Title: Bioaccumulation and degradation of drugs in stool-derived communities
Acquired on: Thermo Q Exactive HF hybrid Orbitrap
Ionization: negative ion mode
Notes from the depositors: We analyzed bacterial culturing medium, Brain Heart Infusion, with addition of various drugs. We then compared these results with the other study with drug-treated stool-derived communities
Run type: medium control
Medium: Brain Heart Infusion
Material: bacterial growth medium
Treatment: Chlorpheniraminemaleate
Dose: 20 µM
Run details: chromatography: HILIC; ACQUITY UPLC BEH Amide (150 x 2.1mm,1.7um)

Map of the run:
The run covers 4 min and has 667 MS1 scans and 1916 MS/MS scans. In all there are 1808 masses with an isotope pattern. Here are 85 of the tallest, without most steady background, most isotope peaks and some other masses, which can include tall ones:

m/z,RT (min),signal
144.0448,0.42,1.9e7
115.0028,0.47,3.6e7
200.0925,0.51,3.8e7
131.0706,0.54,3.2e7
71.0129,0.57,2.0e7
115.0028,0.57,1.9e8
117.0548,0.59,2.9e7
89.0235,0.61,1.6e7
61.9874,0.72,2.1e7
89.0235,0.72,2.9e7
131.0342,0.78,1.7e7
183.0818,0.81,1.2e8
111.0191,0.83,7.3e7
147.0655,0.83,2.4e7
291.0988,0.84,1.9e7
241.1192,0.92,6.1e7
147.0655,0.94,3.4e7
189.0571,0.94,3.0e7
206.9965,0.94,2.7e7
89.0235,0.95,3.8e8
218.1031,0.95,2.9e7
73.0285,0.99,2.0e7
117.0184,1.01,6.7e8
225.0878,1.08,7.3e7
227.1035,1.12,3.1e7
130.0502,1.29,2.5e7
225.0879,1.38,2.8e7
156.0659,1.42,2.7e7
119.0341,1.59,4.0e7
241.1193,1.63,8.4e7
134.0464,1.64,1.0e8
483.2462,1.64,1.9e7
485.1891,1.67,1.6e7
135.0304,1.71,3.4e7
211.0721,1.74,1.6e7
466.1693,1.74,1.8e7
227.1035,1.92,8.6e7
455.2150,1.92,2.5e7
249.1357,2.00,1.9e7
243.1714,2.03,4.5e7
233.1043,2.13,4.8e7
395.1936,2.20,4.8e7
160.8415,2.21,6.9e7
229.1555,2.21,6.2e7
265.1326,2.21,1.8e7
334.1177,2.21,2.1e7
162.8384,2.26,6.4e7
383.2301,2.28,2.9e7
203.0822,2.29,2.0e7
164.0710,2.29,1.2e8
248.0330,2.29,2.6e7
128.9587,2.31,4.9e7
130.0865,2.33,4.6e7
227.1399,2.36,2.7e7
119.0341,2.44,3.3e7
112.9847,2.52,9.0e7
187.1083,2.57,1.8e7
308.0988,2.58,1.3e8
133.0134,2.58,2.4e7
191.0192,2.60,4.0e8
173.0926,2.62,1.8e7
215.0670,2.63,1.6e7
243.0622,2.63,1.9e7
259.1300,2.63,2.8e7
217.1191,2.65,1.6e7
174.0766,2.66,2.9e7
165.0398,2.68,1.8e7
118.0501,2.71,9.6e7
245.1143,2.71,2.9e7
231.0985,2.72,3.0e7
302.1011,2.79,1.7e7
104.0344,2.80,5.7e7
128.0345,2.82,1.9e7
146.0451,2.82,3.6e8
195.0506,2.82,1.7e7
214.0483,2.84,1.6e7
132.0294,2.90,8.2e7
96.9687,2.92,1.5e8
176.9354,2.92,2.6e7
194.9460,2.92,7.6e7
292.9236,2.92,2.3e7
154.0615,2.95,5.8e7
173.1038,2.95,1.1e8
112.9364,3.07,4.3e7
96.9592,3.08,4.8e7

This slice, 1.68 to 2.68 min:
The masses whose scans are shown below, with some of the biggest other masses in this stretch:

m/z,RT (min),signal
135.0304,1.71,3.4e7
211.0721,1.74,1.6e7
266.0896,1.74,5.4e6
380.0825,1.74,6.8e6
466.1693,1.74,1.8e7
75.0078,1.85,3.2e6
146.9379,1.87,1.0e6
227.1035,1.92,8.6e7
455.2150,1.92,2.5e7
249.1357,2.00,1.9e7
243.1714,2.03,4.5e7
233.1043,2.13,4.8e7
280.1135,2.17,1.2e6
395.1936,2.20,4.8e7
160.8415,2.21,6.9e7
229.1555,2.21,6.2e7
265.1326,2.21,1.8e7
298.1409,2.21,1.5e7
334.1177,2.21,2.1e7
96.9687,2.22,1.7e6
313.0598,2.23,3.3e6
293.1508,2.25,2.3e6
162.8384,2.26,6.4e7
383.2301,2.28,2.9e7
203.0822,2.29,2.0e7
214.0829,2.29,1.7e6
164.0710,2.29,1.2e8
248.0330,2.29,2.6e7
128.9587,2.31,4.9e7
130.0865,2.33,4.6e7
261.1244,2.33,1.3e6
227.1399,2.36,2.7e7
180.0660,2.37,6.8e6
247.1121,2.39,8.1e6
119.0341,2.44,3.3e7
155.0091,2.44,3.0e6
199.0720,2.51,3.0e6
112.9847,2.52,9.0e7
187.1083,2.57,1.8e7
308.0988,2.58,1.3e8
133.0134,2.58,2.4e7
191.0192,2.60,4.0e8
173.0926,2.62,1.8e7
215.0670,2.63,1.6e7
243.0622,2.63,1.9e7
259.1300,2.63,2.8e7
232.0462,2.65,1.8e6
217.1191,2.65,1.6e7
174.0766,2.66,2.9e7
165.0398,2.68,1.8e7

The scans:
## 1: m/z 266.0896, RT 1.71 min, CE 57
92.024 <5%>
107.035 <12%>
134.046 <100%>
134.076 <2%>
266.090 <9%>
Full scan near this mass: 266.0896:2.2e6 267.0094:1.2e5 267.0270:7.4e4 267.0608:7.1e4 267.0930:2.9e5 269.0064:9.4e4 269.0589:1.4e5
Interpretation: Likely Adenosine, Nc1ncnc2c1ncn2C1OC(CO)C(O)C1O (C10H13N5O4, [M-H]-).
Chance of each structure for C10H13N5O4 [M-H]-:
  Adenosine, Nc1ncnc2c1ncn2C1OC(CO)C(O)C1O (78%)
  not listed (22%)
Annotated peaks:
  92.024: C4H2N3- (C6H10N2O4 lost)
  134.046: C5H4N5- deprotonated adenine
  266.090: precursor

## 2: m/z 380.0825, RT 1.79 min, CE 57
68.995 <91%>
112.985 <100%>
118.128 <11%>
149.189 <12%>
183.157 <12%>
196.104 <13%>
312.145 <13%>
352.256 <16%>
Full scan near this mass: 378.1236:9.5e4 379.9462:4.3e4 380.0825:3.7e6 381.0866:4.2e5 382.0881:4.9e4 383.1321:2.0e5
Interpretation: Comes out with scan 1, and the two masses fit one molecule, C10H13N5O4, as [M-H]- there and [M+CF3COO]- here. Likely Adenosine, Nc1ncnc2c1ncn2C1OC(CO)C(O)C1O (C10H13N5O4, [M+CF3COO]-). Another ion of the same compound would help confirm this.
Annotated peaks:
  68.995: CF3-
  112.985: C2F3O2-

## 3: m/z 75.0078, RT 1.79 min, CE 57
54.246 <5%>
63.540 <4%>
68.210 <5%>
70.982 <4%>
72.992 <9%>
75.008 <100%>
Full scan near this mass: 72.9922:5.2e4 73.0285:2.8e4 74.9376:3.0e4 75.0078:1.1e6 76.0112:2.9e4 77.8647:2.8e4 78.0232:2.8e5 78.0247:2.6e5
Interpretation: The ion is C2H3O3-. This scan alone may not settle the call.

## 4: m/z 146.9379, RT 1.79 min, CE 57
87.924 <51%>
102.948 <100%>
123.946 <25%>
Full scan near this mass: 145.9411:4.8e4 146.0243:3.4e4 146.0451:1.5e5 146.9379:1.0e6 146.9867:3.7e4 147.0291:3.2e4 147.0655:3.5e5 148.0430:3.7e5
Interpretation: Reads as iron adduct ion (FeC2H3O4-).

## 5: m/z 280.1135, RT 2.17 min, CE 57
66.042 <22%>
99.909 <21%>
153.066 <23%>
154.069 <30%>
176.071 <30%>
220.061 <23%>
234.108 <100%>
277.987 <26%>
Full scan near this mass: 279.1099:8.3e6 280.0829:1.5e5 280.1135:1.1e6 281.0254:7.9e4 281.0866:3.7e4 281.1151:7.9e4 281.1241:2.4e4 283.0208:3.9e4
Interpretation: Best ion formula, uncertain: C12H15N4O4-. The selected precursor is its M+1 isotope peak.

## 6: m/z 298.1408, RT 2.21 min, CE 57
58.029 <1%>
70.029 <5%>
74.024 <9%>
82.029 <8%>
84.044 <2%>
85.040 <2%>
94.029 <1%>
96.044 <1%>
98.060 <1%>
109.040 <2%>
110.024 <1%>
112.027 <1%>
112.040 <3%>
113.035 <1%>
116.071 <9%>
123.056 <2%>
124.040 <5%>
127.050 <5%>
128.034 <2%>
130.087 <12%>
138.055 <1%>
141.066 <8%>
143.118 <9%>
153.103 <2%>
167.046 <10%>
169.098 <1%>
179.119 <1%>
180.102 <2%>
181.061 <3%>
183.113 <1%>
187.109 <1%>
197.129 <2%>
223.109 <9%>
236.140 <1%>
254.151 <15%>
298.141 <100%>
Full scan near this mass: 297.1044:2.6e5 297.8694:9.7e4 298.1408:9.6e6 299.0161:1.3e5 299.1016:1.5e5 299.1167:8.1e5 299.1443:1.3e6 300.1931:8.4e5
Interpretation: The ion is C13H20N3O5-. Possibly formed in the source.
Annotated peaks:
  58.029: C2H4NO-
  70.029: C3H4NO-
  74.024: C2H4NO2-
  82.029: C4H4NO-
  84.044: C4H6NO-
  85.040: C3H5N2O-
  94.029: C5H4NO-
  96.044: C5H6NO-
  98.060: C5H8NO-
  109.040: C5H5N2O- (C8H15NO4 lost)
  110.024: C5H4NO2- (C8H16N2O3 lost)
  112.040: C5H6NO2- (C8H14N2O3 lost)
  113.035: C4H5N2O2- (C9H15NO3 lost)
  116.071: C5H10NO2- (C8H10N2O3 lost)
  123.056: C6H7N2O- (C7H13NO4 lost)
  124.040: C6H6NO2- (C7H14N2O3 lost)
  127.050: C5H7N2O2- (C8H13NO3 lost)
  128.034: C5H6NO3- (C8H14N2O2 lost)
  130.087: C6H12NO2- (C7H8N2O3 lost)
  138.055: C7H8NO2- (C6H12N2O3 lost)
  141.066: C6H9N2O2- (C7H11NO3 lost)
  143.118: C7H15N2O- (C6H5NO4 lost)
  153.103: C8H13N2O- (C5H7NO4 lost)
  167.046: C7H7N2O3- (C6H13NO2 lost)
  169.098: C8H13N2O2- (C5H7NO3 lost)
  179.119: C10H15N2O- (C3H5NO4 lost)
  180.102: C10H14NO2- (C3H6N2O3 lost)
  181.061: C8H9N2O3- (C5H11NO2 lost)
  183.113: C9H15N2O2- (C4H5NO3 lost)
  187.109: C8H15N2O3- (C5H5NO2 lost)
  197.129: C10H17N2O2- (C3H3NO3 lost)
  223.109: C11H15N2O3- (C2H5NO2 lost)
  236.140: C12H18N3O2- (CH2O3 lost)
  254.151: C12H20N3O3- (CO2 lost)
  298.141: precursor

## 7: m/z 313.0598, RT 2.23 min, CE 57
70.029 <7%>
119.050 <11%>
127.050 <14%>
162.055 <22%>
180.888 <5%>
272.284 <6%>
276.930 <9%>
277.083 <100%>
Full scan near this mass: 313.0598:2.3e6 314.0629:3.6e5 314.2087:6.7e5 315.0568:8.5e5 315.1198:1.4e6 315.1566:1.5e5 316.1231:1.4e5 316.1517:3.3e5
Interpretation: C13H14ClN2O5-; most likely C13H14N2O5 as [M+Cl]-. No structure assigned. Class: Carboxylic acids and derivatives. Another ion of the same compound would help confirm this.
Annotated peaks:
  70.029: C3H4NO-
  119.050: C8H7O- (C5H7ClN2O4 lost)
  127.050: C5H7N2O2- (C8H7ClO3 lost)
  162.055: C9H8NO2- (C4H6ClNO3 lost)
  277.083: C13H13N2O5- (HCl lost)

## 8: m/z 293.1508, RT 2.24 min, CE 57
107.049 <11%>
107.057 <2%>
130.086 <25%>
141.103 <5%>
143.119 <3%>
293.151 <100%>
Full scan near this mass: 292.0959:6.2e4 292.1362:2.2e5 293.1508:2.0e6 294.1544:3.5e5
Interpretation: [M-H]- of C15H22N2O4; a weak lead is H-Tyr-Leu-OH, CC(C)CC(NC(=O)C(N)Cc1ccc(O)cc1)C(=O)O or something close to it. Class: Carboxylic acids and derivatives.
Annotated peaks:
  107.049: C7H7O- (C8H14N2O3 lost)
  130.086: C6H12NO2- (C9H9NO2 lost)
  141.103: C7H13N2O- (C8H8O3 lost)
  143.119: C7H15N2O- (C8H6O3 lost)
  293.151: precursor

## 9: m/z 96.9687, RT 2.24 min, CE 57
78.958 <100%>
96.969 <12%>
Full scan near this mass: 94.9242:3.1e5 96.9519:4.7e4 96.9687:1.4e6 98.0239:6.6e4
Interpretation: Best ion formula, uncertain: CH2ClO3-. This scan alone may not settle the call.
Annotated peaks:
  78.958: CClO2- (H2O lost)
  96.969: precursor

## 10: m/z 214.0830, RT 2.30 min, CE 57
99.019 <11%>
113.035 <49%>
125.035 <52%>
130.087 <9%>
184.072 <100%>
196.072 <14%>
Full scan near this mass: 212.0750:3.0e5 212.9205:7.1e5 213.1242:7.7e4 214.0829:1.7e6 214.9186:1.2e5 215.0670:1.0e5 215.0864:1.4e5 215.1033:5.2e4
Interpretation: C8H12N3O4-; most likely C8H13N3O4 as [M-H]-. No structure assigned. Class: Carboxylic acids and derivatives.
Chance of each structure for C8H13N3O4 [M-H]-:
  NC(=O)CCC1NC(=O)C(CO)NC1=O (in silico) (7%)
  CC1NC(=O)C(CO)NC(=O)CNC1=O (in silico) (4%)
  CC1NC(=O)CNC(=O)C(CO)NC1=O (in silico) (3%)
  not listed (86%)
Annotated peaks:
  99.019: C3H3N2O2- (C5H9NO2 lost)
  113.035: C4H5N2O2- (C4H7NO2 lost)
  125.035: C5H5N2O2- (C3H7NO2 lost)
  130.087: C6H12NO2- (C2N2O2 lost)
  184.072: C7H10N3O3- (CH2O lost)
  196.072: C8H10N3O3- (H2O lost)

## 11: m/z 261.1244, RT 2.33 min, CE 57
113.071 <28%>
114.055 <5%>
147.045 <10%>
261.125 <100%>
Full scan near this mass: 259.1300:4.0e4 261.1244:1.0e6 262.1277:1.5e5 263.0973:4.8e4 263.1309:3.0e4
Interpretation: The ion is C14H17N2O3-. Class: Carboxylic acids and derivatives.
Annotated peaks:
  113.071: C5H9N2O- (C9H8O2 lost)
  114.055: C5H8NO2- (C9H9NO lost)
  147.045: C9H7O2- (C5H10N2O lost)
  261.125: precursor

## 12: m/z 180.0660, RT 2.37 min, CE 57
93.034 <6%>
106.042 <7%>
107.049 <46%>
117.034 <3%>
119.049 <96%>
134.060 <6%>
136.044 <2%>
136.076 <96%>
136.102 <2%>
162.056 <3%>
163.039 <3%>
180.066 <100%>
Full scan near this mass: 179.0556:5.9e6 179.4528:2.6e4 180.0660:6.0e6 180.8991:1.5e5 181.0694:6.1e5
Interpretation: The ion is C9H10NO3-.
Annotated peaks:
  93.034: C6H5O- (C3H5NO2 lost)
  107.049: C7H7O- (C2H3NO2 lost)
  119.049: C8H7O- (CH3NO2 lost)
  134.060: C8H8NO- (CH2O2 lost)
  136.076: C8H10NO- (CO2 lost)
  180.066: precursor

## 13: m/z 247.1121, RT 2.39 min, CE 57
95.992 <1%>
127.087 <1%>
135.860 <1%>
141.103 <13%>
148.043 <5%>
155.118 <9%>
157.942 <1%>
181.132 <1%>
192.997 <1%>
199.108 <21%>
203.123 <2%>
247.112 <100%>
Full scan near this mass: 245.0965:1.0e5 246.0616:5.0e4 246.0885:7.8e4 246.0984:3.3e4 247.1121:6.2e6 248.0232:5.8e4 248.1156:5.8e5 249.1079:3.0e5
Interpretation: The ion is C10H19N2O3S-. Class: Carboxylic acids and derivatives.
Annotated peaks:
  127.087: C6H11N2O- (C4H8O2S lost)
  141.103: C7H13N2O- (C3H6O2S lost)
  148.043: C5H10NO2S- (C5H9NO lost)
  155.118: C8H15N2O- (C2H4O2S lost)
  181.132: C10H17N2O- (H2O2S lost)
  199.108: C9H15N2O3- (CH4S lost)
  203.123: C9H19N2OS- (CO2 lost)
  247.112: precursor

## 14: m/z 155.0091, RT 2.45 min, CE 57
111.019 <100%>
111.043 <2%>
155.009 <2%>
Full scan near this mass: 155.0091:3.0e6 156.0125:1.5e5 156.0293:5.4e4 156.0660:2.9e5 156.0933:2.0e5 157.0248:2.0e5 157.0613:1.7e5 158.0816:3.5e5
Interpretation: C5H3N2O4-; most likely C5H4N2O4 as [M-H]-. No structure assigned.
Chance of each structure for C5H4N2O4 [M-H]-:
  Orotic acid, O=C(O)c1cc(O)nc(O)n1 (36%)
  1H-pyrazole-3,5-dicarboxylic acid, O=C(O)c1cc(C(=O)O)[nH]n1 (5%)
  2,4-dihydroxypyrimidine-5-carboxylic acid, O=C(O)c1c[nH]c(=O)[nH]c1=O (4%)
  not listed (55%)
Annotated peaks:
  111.019: C4H3N2O2- (CO2 lost)
  155.009: precursor

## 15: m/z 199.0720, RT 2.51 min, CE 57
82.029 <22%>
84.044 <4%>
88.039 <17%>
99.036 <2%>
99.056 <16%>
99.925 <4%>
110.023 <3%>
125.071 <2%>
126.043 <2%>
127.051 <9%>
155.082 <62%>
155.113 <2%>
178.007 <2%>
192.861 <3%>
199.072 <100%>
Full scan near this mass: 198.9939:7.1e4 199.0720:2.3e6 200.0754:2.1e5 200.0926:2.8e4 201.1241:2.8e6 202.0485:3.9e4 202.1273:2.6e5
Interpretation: The ion is C8H11N2O4-. Class: Carboxylic acids and derivatives.
Annotated peaks:
  82.029: C4H4NO- (C4H7NO3 lost)
  84.044: C4H6NO- (C4H5NO3 lost)
  88.039: C3H6NO2- (C5H5NO2 lost)
  99.056: C4H7N2O- (C4H4O3 lost)
  110.023: C5H4NO2- (C3H7NO2 lost)
  127.051: C5H7N2O2- (C3H4O2 lost)
  155.082: C7H11N2O2- (CO2 lost)
  199.072: precursor

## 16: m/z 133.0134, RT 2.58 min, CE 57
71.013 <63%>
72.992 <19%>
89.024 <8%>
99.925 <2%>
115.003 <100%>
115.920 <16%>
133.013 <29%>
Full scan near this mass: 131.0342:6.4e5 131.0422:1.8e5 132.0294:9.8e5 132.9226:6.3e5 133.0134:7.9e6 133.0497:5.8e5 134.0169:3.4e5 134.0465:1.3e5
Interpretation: The ion is C4H5O5-.
Annotated peaks:
  71.013: C3H3O2- (CH2O3 lost)
  72.992: C2HO3- (C2H4O2 lost)
  89.024: C3H5O3- (CO2 lost)
  115.003: C4H3O4- (H2O lost)
  133.013: precursor

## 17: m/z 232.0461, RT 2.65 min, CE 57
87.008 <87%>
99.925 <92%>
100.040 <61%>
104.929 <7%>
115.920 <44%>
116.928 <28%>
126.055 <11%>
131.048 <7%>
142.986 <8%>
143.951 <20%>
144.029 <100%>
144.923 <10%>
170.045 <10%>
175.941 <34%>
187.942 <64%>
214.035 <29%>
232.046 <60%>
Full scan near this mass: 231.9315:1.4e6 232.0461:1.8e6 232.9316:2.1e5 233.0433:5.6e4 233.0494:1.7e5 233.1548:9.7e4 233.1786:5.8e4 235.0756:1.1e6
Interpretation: C8H10NO7-; most likely C8H11NO7 as [M-H]-. No structure assigned.
Annotated peaks:
  87.008: C3H3O3- (C5H7NO4 lost)
  100.040: C4H6NO2- (C4H4O5 lost)
  126.055: C6H8NO2- (C2H2O5 lost)
  144.029: C5H6NO4- (C3H4O3 lost)
  170.045: C7H8NO4- (CH2O3 lost)
  214.035: C8H8NO6- (H2O lost)
  232.046: precursor

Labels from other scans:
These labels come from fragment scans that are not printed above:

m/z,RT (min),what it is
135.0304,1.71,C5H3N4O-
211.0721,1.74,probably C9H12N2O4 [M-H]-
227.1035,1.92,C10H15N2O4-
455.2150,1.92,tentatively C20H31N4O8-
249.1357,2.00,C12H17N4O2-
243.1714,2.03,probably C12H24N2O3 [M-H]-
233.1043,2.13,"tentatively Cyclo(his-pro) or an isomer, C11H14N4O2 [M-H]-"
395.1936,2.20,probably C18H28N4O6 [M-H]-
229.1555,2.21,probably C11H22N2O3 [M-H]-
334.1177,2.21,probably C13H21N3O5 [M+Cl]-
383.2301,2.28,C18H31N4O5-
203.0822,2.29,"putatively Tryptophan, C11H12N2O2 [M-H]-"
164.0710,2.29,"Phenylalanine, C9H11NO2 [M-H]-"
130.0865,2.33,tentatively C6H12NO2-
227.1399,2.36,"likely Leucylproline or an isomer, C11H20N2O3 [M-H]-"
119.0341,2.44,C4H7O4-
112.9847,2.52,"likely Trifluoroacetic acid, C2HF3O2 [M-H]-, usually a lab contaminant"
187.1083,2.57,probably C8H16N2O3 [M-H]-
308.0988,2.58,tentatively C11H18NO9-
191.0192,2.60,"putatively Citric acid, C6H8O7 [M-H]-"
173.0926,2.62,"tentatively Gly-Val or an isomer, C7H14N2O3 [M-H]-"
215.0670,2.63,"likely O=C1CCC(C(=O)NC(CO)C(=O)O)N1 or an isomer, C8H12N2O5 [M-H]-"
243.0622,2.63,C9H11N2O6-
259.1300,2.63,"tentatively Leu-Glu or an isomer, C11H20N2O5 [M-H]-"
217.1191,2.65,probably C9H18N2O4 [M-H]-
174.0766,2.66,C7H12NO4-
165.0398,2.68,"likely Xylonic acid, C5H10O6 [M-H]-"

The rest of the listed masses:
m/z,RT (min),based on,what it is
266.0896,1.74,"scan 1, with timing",probably [M-H]- of the molecule that gives 380.0825 (likely Adenosine)
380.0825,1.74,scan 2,"likely Adenosine, C10H13N5O4 [M+CF3COO]-"
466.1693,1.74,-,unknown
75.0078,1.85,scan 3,probably C2H3O3-
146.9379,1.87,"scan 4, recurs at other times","probably an iron adduct ion (perhaps background, or a peak's tail)"
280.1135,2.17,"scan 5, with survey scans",probably an isotope peak of 279.1100
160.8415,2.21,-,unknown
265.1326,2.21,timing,probably [M+Cl]- of the molecule that gives 229.1555 (C11H22N2O3)
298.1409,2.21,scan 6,C13H20N3O5-
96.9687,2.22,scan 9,tentatively CH2ClO3-
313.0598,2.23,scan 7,probably C13H14N2O5 [M+Cl]-
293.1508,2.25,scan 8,"tentatively H-Tyr-Leu-OH or an isomer, C15H22N2O4 [M-H]-"
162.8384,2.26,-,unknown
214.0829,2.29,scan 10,probably C8H13N3O4 [M-H]-
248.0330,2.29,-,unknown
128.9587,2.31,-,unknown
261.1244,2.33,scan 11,C14H17N2O3-
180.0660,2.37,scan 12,C9H10NO3-
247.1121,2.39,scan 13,C10H19N2O3S-
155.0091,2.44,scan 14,probably C5H4N2O4 [M-H]-
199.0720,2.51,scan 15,C8H11N2O4-
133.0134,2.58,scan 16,C4H5O5-
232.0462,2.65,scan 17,probably C8H11NO7 [M-H]-

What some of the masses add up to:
- At 1.74 min, 2 masses probably come from one molecule, likely Adenosine (C10H13N5O4): 380.0825 [M+CF3COO]- and 266.0896 [M-H]-.
- At 2.21 min, 2 masses probably come from one molecule, C11H22N2O3: 229.1555 [M-H]- and 265.1326 [M+Cl]-.